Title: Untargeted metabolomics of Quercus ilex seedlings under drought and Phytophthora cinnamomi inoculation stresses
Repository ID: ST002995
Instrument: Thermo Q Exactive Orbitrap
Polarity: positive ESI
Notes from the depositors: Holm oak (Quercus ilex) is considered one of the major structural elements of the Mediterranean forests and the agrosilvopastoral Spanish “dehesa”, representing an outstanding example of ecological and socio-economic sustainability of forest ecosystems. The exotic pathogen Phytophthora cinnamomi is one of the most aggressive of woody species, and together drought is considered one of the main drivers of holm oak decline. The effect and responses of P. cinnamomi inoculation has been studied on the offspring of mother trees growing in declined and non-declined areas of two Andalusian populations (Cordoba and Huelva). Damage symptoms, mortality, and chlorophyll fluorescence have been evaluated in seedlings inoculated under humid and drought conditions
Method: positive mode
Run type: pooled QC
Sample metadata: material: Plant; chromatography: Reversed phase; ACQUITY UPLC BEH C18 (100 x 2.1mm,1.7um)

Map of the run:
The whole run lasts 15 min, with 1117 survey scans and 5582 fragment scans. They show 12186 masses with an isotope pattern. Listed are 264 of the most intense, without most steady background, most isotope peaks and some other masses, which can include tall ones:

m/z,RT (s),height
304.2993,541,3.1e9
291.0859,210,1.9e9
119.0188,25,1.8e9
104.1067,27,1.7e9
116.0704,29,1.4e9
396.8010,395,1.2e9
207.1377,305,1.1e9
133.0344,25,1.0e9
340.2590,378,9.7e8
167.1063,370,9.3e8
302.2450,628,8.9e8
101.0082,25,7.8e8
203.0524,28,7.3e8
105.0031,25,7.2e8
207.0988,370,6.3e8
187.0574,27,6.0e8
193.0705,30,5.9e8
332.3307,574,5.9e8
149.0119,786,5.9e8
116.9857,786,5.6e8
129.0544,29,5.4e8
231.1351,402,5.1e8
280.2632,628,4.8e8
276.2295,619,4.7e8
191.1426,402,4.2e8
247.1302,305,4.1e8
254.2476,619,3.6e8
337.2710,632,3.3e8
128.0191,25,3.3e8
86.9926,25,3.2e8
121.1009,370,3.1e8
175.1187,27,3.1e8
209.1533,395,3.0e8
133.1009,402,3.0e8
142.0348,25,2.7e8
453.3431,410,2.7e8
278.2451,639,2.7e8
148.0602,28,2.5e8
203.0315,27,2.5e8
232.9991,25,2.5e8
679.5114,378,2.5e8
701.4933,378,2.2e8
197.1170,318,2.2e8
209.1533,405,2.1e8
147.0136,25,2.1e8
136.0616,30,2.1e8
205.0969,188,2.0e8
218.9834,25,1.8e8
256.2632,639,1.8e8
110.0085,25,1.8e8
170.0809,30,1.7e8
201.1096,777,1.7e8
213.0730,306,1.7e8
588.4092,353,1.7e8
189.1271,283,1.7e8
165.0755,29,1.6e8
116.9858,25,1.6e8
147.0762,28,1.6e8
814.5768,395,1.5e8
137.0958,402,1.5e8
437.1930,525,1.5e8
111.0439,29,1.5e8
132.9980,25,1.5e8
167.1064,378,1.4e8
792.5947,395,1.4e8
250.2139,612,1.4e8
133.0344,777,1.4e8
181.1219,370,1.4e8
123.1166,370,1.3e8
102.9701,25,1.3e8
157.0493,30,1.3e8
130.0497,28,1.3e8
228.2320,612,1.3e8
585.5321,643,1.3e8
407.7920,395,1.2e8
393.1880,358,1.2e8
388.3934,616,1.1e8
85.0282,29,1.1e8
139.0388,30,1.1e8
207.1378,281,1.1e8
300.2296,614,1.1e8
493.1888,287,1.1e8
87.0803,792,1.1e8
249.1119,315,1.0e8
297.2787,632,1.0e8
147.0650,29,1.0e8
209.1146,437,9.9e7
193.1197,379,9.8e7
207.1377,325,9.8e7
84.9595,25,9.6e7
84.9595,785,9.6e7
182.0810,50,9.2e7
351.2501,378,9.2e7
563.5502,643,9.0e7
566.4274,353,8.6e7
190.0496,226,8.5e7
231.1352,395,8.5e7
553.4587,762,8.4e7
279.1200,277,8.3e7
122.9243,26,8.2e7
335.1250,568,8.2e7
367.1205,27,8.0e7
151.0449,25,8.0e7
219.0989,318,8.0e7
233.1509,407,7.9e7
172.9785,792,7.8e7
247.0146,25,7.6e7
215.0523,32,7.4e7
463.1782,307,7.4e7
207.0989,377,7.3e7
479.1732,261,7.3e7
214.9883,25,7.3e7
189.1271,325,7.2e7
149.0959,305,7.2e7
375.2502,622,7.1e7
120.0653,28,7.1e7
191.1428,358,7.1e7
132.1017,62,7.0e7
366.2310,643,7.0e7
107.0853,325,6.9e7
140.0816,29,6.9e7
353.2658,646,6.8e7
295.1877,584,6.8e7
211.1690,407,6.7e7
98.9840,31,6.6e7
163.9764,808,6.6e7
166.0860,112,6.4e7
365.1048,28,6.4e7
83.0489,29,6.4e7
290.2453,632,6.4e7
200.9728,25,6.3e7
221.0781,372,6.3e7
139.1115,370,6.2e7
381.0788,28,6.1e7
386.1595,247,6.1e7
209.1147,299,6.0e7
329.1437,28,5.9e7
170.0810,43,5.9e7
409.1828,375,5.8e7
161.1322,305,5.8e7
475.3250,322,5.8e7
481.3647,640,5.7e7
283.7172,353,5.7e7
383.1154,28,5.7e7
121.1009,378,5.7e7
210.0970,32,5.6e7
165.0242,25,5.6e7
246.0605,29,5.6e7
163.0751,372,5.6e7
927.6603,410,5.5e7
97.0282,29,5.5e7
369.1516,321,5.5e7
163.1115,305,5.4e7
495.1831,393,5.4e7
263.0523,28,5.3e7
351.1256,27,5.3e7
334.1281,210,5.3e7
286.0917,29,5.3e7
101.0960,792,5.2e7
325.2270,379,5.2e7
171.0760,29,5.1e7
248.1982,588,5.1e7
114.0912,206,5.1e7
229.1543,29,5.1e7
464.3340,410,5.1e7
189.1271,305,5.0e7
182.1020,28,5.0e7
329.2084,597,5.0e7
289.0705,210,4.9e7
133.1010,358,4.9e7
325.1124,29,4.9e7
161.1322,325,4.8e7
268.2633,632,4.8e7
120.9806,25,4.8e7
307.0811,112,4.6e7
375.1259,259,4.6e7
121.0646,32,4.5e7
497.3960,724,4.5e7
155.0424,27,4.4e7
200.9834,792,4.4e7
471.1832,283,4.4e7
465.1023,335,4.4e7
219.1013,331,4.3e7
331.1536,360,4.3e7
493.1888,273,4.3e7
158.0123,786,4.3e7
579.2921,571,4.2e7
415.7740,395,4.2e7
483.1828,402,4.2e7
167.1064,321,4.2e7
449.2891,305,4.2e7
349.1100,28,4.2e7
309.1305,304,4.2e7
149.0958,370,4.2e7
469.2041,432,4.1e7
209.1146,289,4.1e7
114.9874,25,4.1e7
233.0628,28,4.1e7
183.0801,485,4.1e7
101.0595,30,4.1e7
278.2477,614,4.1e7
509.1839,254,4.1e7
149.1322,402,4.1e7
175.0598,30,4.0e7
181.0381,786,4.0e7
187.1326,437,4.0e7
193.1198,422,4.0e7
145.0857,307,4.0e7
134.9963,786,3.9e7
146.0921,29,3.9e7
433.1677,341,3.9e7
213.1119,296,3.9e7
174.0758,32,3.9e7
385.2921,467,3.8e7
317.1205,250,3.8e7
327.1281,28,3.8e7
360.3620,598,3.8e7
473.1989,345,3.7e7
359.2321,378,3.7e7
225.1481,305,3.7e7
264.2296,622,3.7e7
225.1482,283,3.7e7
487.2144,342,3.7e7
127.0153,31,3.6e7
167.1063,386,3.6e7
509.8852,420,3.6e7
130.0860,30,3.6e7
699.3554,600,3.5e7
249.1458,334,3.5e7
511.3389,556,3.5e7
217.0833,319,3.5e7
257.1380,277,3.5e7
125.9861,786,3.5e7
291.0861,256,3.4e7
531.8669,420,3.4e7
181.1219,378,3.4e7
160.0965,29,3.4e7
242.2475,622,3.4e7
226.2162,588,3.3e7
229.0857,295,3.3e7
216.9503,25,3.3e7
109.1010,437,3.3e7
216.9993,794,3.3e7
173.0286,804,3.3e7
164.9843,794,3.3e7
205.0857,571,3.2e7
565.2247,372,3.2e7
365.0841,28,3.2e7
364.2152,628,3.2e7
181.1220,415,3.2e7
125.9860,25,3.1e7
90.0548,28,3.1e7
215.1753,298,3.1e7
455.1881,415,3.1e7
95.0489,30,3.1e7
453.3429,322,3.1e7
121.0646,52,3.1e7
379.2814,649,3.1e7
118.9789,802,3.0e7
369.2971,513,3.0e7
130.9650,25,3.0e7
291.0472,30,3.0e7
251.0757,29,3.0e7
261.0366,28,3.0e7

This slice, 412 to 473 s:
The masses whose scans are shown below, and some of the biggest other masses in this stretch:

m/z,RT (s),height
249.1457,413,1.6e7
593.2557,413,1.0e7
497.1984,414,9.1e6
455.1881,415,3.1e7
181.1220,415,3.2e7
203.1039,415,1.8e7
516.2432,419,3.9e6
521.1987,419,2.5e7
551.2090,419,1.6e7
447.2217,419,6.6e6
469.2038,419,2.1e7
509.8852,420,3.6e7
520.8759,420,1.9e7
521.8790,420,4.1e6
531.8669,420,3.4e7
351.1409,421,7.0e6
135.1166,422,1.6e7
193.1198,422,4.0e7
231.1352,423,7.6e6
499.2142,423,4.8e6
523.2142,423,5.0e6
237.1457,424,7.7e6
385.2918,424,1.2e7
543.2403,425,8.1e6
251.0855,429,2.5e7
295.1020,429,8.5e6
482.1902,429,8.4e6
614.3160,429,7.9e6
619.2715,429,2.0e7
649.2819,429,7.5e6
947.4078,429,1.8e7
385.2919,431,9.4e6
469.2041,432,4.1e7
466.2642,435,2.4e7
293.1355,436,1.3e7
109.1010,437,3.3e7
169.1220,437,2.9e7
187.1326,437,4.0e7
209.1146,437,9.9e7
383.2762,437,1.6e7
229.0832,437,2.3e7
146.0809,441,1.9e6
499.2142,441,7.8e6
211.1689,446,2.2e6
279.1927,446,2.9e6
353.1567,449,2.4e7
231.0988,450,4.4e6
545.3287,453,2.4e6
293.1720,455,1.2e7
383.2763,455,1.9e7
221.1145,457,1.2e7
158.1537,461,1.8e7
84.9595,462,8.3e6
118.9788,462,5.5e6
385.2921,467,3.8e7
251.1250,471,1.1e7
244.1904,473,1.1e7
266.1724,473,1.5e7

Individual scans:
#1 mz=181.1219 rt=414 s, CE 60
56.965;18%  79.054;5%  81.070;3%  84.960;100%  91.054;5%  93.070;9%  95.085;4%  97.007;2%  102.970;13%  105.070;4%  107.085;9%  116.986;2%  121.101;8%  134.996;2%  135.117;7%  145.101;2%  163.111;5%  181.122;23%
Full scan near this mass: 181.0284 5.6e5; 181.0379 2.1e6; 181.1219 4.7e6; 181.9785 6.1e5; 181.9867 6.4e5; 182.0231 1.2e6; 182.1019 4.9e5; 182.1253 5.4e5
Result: Tentatively Dihydroactinidiolide, CC1(C)CCCC2(C)OC(=O)C=C12 (C11H16O2, [M+H]+). Much of the strong signal is not assigned to this ion.

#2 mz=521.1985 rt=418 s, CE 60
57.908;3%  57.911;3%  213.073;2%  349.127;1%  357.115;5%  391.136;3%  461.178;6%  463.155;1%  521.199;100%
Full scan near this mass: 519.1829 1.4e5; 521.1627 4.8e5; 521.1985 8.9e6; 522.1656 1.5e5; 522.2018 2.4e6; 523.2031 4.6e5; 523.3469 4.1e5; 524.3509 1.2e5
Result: Likely formula C24H34O11 ([M+Na]+, ion C24H34NaO11+). (p = 0.98).
Peaks: 213.073: C8H14NaO5+; 349.127: C18H21O7+; 357.115: C14H22NaO9+; 391.136: C18H24NaO8+; 461.178: C22H30NaO9+ (C2H4O2 lost); 521.199: C24H34NaO11+ precursor

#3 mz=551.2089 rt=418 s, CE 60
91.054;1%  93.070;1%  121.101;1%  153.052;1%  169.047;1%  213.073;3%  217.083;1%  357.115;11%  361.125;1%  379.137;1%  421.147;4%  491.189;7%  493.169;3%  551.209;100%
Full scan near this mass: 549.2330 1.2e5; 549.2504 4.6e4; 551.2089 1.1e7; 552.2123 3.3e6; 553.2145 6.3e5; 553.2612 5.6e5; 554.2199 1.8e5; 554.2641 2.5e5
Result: Likely formula C25H36O12 ([M+Na]+, ion C25H36NaO12+). (p = 0.98).
Peaks: 91.054: C7H7+; 93.070: C7H9+; 121.101: C9H13+; 153.052: C6H10NaO3+; 169.047: C6H10NaO4+; 213.073: C8H14NaO5+; 217.083: C11H14NaO3+; 357.115: C14H22NaO9+; 361.125: C17H22NaO7+; 379.137: C17H24NaO8+; 421.147: C19H26NaO9+; 491.189: C23H32NaO10+ (C2H4O2 lost); 551.209: C25H36NaO12+ precursor

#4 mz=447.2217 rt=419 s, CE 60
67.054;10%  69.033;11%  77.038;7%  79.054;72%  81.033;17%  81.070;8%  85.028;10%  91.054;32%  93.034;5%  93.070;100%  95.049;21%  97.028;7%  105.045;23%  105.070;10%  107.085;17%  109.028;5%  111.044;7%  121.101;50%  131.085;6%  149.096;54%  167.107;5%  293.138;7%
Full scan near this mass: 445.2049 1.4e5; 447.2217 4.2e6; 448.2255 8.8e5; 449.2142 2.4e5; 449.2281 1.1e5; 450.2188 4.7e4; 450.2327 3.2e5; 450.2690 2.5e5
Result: Likely formula C21H34O10 ([M+H]+, ion C21H35O10+). (p = 0.82).
Peaks: 67.054: C5H7+; 69.033: C4H5O+; 77.038: C6H5+; 79.054: C6H7+; 81.033: C5H5O+; 81.070: C6H9+; 85.028: C4H5O2+; 91.054: C7H7+; 93.034: C6H5O+; 93.070: C7H9+; 95.049: C6H7O+; 97.028: C5H5O2+; 105.070: C8H9+; 107.085: C8H11+; 109.028: C6H5O2+; 111.044: C6H7O2+; 121.101: C9H13+; 131.085: C10H11+; 149.096: C10H13O+; 167.107: C10H15O2+

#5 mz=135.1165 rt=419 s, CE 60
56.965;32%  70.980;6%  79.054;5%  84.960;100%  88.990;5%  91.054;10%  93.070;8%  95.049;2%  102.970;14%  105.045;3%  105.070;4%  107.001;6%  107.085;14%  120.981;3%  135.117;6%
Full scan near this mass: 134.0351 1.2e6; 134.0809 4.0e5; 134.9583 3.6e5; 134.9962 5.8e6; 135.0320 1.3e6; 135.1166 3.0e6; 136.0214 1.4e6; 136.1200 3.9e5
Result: Ion formula C10H15+; adduct and structure open. This ion alone may not settle the call. Much of the strong signal is not assigned to this ion. The spectrum may be mixed.

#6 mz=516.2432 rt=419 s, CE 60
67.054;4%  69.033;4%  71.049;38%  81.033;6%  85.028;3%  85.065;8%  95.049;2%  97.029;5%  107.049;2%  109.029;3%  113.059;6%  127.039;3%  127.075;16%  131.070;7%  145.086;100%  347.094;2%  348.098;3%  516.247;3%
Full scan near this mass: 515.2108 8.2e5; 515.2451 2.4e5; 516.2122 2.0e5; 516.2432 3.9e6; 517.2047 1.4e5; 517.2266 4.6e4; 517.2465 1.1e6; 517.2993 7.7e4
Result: Appears at about the same time as scan 2, and the two masses fit one molecule, C24H34O11, as [M+Na]+ there and [M+NH4]+ here. The ion is then C24H38NO11+.
Peaks: 71.049: C4H7O+; 81.033: C5H5O+; 85.065: C5H9O+; 97.029: C5H5O2+; 113.059: C6H9O2+; 127.075: C7H11O2+; 131.070: C6H11O3+; 145.086: C7H13O3+; 516.247: C24H38NO11+ precursor

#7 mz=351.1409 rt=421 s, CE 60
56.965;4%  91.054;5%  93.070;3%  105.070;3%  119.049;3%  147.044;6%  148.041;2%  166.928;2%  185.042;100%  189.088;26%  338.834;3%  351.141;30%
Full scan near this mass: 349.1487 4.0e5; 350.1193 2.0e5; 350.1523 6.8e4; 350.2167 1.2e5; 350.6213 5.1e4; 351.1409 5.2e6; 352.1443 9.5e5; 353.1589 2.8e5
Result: Likely formula C16H24O7 ([M+Na]+, ion C16H24NaO7+). (p = 0.96).
Peaks: 91.054: C7H7+; 147.044: C9H7O2+; 185.042: C6H10NaO5+; 189.088: C10H14NaO2+; 351.141: C16H24NaO7+ precursor

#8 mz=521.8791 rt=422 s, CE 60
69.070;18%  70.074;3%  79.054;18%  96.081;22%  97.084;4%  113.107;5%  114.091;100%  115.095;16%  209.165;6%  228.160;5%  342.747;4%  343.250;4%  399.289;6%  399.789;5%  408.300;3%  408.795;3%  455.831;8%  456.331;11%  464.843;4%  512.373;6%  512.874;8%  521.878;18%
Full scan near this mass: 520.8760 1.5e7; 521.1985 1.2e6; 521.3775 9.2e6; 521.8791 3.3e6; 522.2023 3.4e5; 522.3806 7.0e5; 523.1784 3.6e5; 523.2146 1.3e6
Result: Fragments with one fitting formula: 114.091 C6H12NO+, 96.081 C6H10N+, 79.054 C6H7+, 69.070 C5H9+.

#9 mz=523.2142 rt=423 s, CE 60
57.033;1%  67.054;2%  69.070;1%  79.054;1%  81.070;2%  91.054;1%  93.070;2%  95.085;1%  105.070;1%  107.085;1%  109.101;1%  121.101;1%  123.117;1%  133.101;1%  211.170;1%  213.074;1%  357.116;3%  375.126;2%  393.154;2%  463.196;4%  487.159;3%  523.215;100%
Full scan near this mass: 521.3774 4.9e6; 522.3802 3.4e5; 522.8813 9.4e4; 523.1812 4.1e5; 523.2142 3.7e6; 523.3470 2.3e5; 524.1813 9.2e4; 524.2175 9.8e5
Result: Likely formula C24H36O11 ([M+Na]+, ion C24H36NaO11+). (p = 0.96).
Peaks: 57.033: C3H5O+; 67.054: C5H7+; 69.070: C5H9+; 79.054: C6H7+; 81.070: C6H9+; 91.054: C7H7+; 93.070: C7H9+; 95.085: C7H11+; 105.070: C8H9+; 107.085: C8H11+; 109.101: C8H13+; 121.101: C9H13+; 123.117: C9H15+; 133.101: C10H13+; 211.170: C13H23O2+; 213.074: C8H14NaO5+; 357.116: C14H22NaO9+; 375.126: C14H24NaO10+; 393.154: C20H25O8+; 463.196: C24H31O9+; 523.215: C24H36NaO11+ precursor

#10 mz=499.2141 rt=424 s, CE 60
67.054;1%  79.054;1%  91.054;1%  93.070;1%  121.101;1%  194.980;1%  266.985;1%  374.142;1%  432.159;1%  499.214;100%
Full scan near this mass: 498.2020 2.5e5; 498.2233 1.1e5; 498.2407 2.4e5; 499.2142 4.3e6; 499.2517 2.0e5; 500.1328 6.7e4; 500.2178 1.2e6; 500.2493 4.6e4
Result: Ion formula C22H36NaO11+; adduct and structure open. This ion alone may not settle the call. (p = 0.96).
Peaks: 67.054: C5H7+; 79.054: C6H7+; 91.054: C7H7+; 93.070: C7H9+; 121.101: C9H13+; 499.214: C22H36NaO11+ precursor

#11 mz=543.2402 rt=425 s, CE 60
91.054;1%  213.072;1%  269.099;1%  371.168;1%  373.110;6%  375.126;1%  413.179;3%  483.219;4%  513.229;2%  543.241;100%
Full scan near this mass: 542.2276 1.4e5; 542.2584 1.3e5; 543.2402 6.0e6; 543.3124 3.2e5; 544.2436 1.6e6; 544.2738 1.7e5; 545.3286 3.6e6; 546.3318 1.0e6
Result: Likely formula C24H40O12 ([M+Na]+, ion C24H40NaO12+). (p = 0.97).
Peaks: 91.054: C7H7+; 213.072: C8H14NaO5+; 269.099: C11H18NaO6+; 371.168: C16H28NaO8+; 373.110: C14H22NaO10+; 375.126: C14H24NaO10+; 413.179: C18H30NaO9+; 483.219: C22H36NaO10+ (C2H4O2 lost); 513.229: C23H38NaO11+ (CH2O lost); 543.241: C24H40NaO12+ precursor

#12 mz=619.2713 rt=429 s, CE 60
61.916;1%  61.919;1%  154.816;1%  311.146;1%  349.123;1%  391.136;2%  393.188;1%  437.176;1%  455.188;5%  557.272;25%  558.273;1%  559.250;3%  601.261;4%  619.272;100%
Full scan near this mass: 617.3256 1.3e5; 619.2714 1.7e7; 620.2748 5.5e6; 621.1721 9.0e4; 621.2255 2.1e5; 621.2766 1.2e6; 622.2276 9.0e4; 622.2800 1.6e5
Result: Likely formula C30H44O12 ([M+Na]+, ion C30H44NaO12+). (p = 0.99).
Peaks: 311.146: C14H24NaO6+; 391.136: C18H24NaO8+; 455.188: C20H32NaO10+; 557.272: C29H42NaO9+ (CH2O3 lost); 559.250: C28H40NaO10+ (C2H4O2 lost); 601.261: C30H42NaO11+ (H2O lost); 619.272: C30H44NaO12+ precursor

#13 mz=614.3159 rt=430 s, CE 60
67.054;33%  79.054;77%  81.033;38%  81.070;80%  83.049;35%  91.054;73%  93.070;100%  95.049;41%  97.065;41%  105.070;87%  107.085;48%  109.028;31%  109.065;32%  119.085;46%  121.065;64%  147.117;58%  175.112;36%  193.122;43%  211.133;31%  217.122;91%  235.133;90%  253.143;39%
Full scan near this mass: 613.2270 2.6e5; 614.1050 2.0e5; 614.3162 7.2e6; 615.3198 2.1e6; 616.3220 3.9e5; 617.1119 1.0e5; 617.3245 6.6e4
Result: Comes out with scan 12, and together they fit one molecule, C30H44O12, as [M+Na]+ there and [M+NH4]+ here. That would make the ion C30H48NO12+.
Peaks: 67.054: C5H7+; 79.054: C6H7+; 81.033: C5H5O+; 81.070: C6H9+; 83.049: C5H7O+; 91.054: C7H7+; 93.070: C7H9+; 95.049: C6H7O+; 97.065: C6H9O+; 105.070: C8H9+; 107.085: C8H11+; 109.028: C6H5O2+; 109.065: C7H9O+; 119.085: C9H11+; 121.065: C8H9O+; 147.117: C11H15+; 175.112: C12H15O+; 193.122: C12H17O2+; 211.133: C12H19O3+; 217.122: C14H17O2+; 235.133: C14H19O3+; 253.143: C14H21O4+

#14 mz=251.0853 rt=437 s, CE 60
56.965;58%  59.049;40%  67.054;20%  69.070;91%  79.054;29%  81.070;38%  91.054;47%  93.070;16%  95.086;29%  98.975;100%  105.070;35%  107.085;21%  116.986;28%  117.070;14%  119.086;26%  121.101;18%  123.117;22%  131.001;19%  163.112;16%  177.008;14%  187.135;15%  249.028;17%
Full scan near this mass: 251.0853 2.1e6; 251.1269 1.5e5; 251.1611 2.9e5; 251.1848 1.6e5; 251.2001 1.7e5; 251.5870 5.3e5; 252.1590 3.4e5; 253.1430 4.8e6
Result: Fragments with one fitting formula: 163.112 C11H15O+, 121.101 C9H13+, 119.086 C9H11+, 117.070 C9H9+, 107.085 C8H11+, 105.070 C8H9+, 95.086 C7H11+, 93.070 C7H9+, 91.054 C7H7+, 81.070 C6H9+, 79.054 C6H7+, 69.070 C5H9+, 67.054 C5H7+, 59.049 C3H7O+. Often a marker: 91.054 (benzyl or tropylium); isomers are possible.

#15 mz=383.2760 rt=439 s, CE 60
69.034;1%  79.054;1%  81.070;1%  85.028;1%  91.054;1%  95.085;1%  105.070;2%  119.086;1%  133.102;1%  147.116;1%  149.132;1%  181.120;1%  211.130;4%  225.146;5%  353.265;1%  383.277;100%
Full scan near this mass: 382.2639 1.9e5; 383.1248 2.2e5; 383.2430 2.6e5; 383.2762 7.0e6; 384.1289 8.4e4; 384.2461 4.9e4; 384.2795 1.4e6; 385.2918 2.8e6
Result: Candidate ion formulas, none certain: C20H40NaO5+, score 0.47. Precursor loses CH2O to 353.265. Fragments with one fitting formula: 149.132 C11H17+, 147.116 C11H15+, 119.086 C9H11+, 105.070 C8H9+, 95.085 C7H11+, 91.054 C7H7+, 85.028 C4H5O2+, 81.070 C6H9+, 79.054 C6H7+, 69.034 C4H5O+.

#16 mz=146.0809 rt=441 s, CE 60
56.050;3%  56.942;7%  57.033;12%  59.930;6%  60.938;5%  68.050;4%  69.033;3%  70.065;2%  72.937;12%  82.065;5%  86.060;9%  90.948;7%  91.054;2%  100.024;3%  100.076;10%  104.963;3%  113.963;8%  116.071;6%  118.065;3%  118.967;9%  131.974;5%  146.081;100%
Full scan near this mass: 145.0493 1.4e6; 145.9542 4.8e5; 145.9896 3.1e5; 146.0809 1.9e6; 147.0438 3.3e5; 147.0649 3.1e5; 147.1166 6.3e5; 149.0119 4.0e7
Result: Tentative composition C6H12NO3+.

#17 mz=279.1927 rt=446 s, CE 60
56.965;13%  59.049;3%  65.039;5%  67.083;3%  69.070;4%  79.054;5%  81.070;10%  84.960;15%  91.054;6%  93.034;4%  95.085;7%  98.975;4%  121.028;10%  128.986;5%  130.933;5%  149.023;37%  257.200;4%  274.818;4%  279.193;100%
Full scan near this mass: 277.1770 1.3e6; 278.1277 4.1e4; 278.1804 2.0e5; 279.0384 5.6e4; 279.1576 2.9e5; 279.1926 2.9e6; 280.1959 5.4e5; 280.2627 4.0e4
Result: Fragments with one fitting formula: 95.085 C7H11+, 81.070 C6H9+, 79.054 C6H7+, 69.070 C5H9+, 65.039 C5H5+, 59.049 C3H7O+.

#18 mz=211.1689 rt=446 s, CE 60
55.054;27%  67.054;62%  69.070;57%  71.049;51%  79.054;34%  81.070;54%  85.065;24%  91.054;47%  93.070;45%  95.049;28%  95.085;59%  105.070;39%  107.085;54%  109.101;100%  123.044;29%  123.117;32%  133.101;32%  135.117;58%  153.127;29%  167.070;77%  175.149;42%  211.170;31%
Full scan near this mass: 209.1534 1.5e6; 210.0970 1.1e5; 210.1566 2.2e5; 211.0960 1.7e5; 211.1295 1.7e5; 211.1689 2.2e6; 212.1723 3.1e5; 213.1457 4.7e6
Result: Precursor loses 2 H2O to 175.149. Fragments with one fitting formula: 153.127 C10H17O+, 135.117 C10H15+, 123.117 C9H15+, 109.101 C8H13+, 107.085 C8H11+, 95.085 C7H11+, 95.049 C6H7O+, 93.070 C7H9+, 85.065 C5H9O+, 81.070 C6H9+, 79.054 C6H7+, 71.049 C4H7O+, 69.070 C5H9+, 67.054 C5H7+, 55.054 C4H7+.

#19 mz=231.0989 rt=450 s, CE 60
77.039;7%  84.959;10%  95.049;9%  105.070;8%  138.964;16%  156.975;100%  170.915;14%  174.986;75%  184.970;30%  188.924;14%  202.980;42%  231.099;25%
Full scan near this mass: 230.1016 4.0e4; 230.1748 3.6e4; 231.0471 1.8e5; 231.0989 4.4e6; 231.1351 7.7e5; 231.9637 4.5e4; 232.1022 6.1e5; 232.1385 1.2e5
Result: Fragments with one fitting formula: 105.070 C8H9+, 95.049 C6H7O+, 77.039 C6H5+.

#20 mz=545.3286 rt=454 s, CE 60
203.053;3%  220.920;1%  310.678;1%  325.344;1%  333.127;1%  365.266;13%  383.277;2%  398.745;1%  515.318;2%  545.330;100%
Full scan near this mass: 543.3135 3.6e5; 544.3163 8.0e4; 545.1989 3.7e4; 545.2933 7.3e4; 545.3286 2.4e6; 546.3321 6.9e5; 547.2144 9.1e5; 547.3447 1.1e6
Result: Tentative composition C26H50NaO10+. (p = 0.66).
Peaks: 203.053: C6H12NaO6+; 365.266: C20H38NaO4+; 383.277: C20H40NaO5+; 515.318: C25H48NaO9+ (CH2O lost); 545.330: C26H50NaO10+ precursor

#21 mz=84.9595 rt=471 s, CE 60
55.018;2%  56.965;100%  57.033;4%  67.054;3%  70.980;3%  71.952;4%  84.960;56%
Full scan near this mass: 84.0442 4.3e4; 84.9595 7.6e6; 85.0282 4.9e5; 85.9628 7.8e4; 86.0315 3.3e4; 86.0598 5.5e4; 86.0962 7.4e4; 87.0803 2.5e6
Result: Reads as inorganic or metal-containing ion. (p = 0.80)

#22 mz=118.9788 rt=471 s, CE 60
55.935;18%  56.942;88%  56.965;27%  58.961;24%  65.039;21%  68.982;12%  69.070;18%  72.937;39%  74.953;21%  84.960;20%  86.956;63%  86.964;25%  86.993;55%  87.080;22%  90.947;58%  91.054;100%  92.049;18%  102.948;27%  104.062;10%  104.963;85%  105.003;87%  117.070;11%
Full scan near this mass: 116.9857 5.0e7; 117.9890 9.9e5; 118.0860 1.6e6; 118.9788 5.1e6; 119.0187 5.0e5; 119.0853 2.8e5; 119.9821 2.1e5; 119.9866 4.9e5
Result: Precursor loses C2H4 to 90.947, C2H6O to 72.937.

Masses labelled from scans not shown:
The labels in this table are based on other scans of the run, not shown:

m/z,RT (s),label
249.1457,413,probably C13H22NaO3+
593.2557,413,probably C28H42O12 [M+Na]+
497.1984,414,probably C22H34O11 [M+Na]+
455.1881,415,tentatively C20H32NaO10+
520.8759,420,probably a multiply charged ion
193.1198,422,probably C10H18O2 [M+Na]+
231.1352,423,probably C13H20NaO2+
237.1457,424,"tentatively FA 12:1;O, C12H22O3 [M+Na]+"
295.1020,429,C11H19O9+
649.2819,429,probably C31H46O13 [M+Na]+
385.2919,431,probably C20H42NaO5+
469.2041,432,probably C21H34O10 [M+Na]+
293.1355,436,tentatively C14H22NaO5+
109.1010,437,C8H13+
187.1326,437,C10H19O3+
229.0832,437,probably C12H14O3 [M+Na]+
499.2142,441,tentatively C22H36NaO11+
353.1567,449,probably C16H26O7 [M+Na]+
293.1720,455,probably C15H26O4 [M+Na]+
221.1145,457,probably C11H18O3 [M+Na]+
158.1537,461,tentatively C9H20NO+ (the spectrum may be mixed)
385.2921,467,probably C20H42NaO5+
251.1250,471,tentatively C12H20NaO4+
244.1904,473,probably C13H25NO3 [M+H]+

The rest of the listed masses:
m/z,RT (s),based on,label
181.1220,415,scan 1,"tentatively Dihydroactinidiolide, C11H16O2 [M+H]+ (the spectrum may be mixed)"
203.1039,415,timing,probably [M+Na]+ of the molecule that gives 181.1220 (tentatively Dihydroactinidiolide)
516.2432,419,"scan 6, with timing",probably [M+NH4]+ of the molecule that gives 521.1987 (C24H34O11)
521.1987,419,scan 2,probably C24H34O11 [M+Na]+
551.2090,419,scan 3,probably C25H36O12 [M+Na]+
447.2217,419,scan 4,probably C21H34O10 [M+H]+
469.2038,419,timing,probably [M+Na]+ of the molecule that gives 447.2217 (C21H34O10)
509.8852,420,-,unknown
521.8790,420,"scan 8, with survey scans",probably an isotope peak of 520.8759
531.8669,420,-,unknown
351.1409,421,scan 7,probably C16H24O7 [M+Na]+
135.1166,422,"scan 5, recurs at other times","probably C10H15+ (the spectrum may be mixed) (perhaps background, or a peak's tail)"
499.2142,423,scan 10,probably C22H36NaO11+
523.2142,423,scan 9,probably C24H36O11 [M+Na]+
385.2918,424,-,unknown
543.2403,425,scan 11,probably C24H40O12 [M+Na]+
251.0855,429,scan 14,unknown
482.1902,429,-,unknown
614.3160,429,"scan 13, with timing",probably [M+NH4]+ of the molecule that gives 619.2715 (C30H44O12)
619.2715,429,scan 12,probably C30H44O12 [M+Na]+
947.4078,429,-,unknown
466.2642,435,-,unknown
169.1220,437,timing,probably [M+H-H2O]+ of the molecule that gives 187.1326 (C10H18O3)
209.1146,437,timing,probably [M+Na]+ of the molecule that gives 187.1326 (C10H18O3)
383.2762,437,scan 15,unknown
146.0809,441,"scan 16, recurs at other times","tentatively C6H12NO3+ (perhaps background, or a peak's tail)"
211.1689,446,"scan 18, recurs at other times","unknown (perhaps background, or a peak's tail)"
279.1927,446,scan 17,unknown
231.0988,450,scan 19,unknown
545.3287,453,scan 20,tentatively C26H50NaO10+
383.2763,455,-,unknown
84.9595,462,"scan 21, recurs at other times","probably an inorganic or metal-containing ion (perhaps background, or a peak's tail)"
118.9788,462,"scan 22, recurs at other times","unknown (perhaps background, or a peak's tail)"
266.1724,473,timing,probably [M+Na]+ of the molecule that gives 244.1904 (C13H25NO3)

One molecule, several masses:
- At 415 s, 2 masses probably come from one molecule, tentatively Dihydroactinidiolide (C11H16O2): 181.1220 [M+H]+ and 203.1039 [M+Na]+.
- At 419 s, 2 masses probably come from one molecule, C24H34O11: 521.1987 [M+Na]+ and 516.2432 [M+NH4]+.
- At 419 s, 2 masses probably come from one molecule, C21H34O10: 447.2217 [M+H]+ and 469.2038 [M+Na]+.
- At 429 s, 2 masses probably come from one molecule, C30H44O12: 619.2715 [M+Na]+ and 614.3160 [M+NH4]+.
- At 437 s, 3 masses probably come from one molecule, C10H18O3: 187.1326 [M+H]+, 209.1146 [M+Na]+ and 169.1220 [M+H-H2O]+.
- At 473 s, 2 masses probably come from one molecule, C13H25NO3: 244.1904 [M+H]+ and 266.1724 [M+Na]+.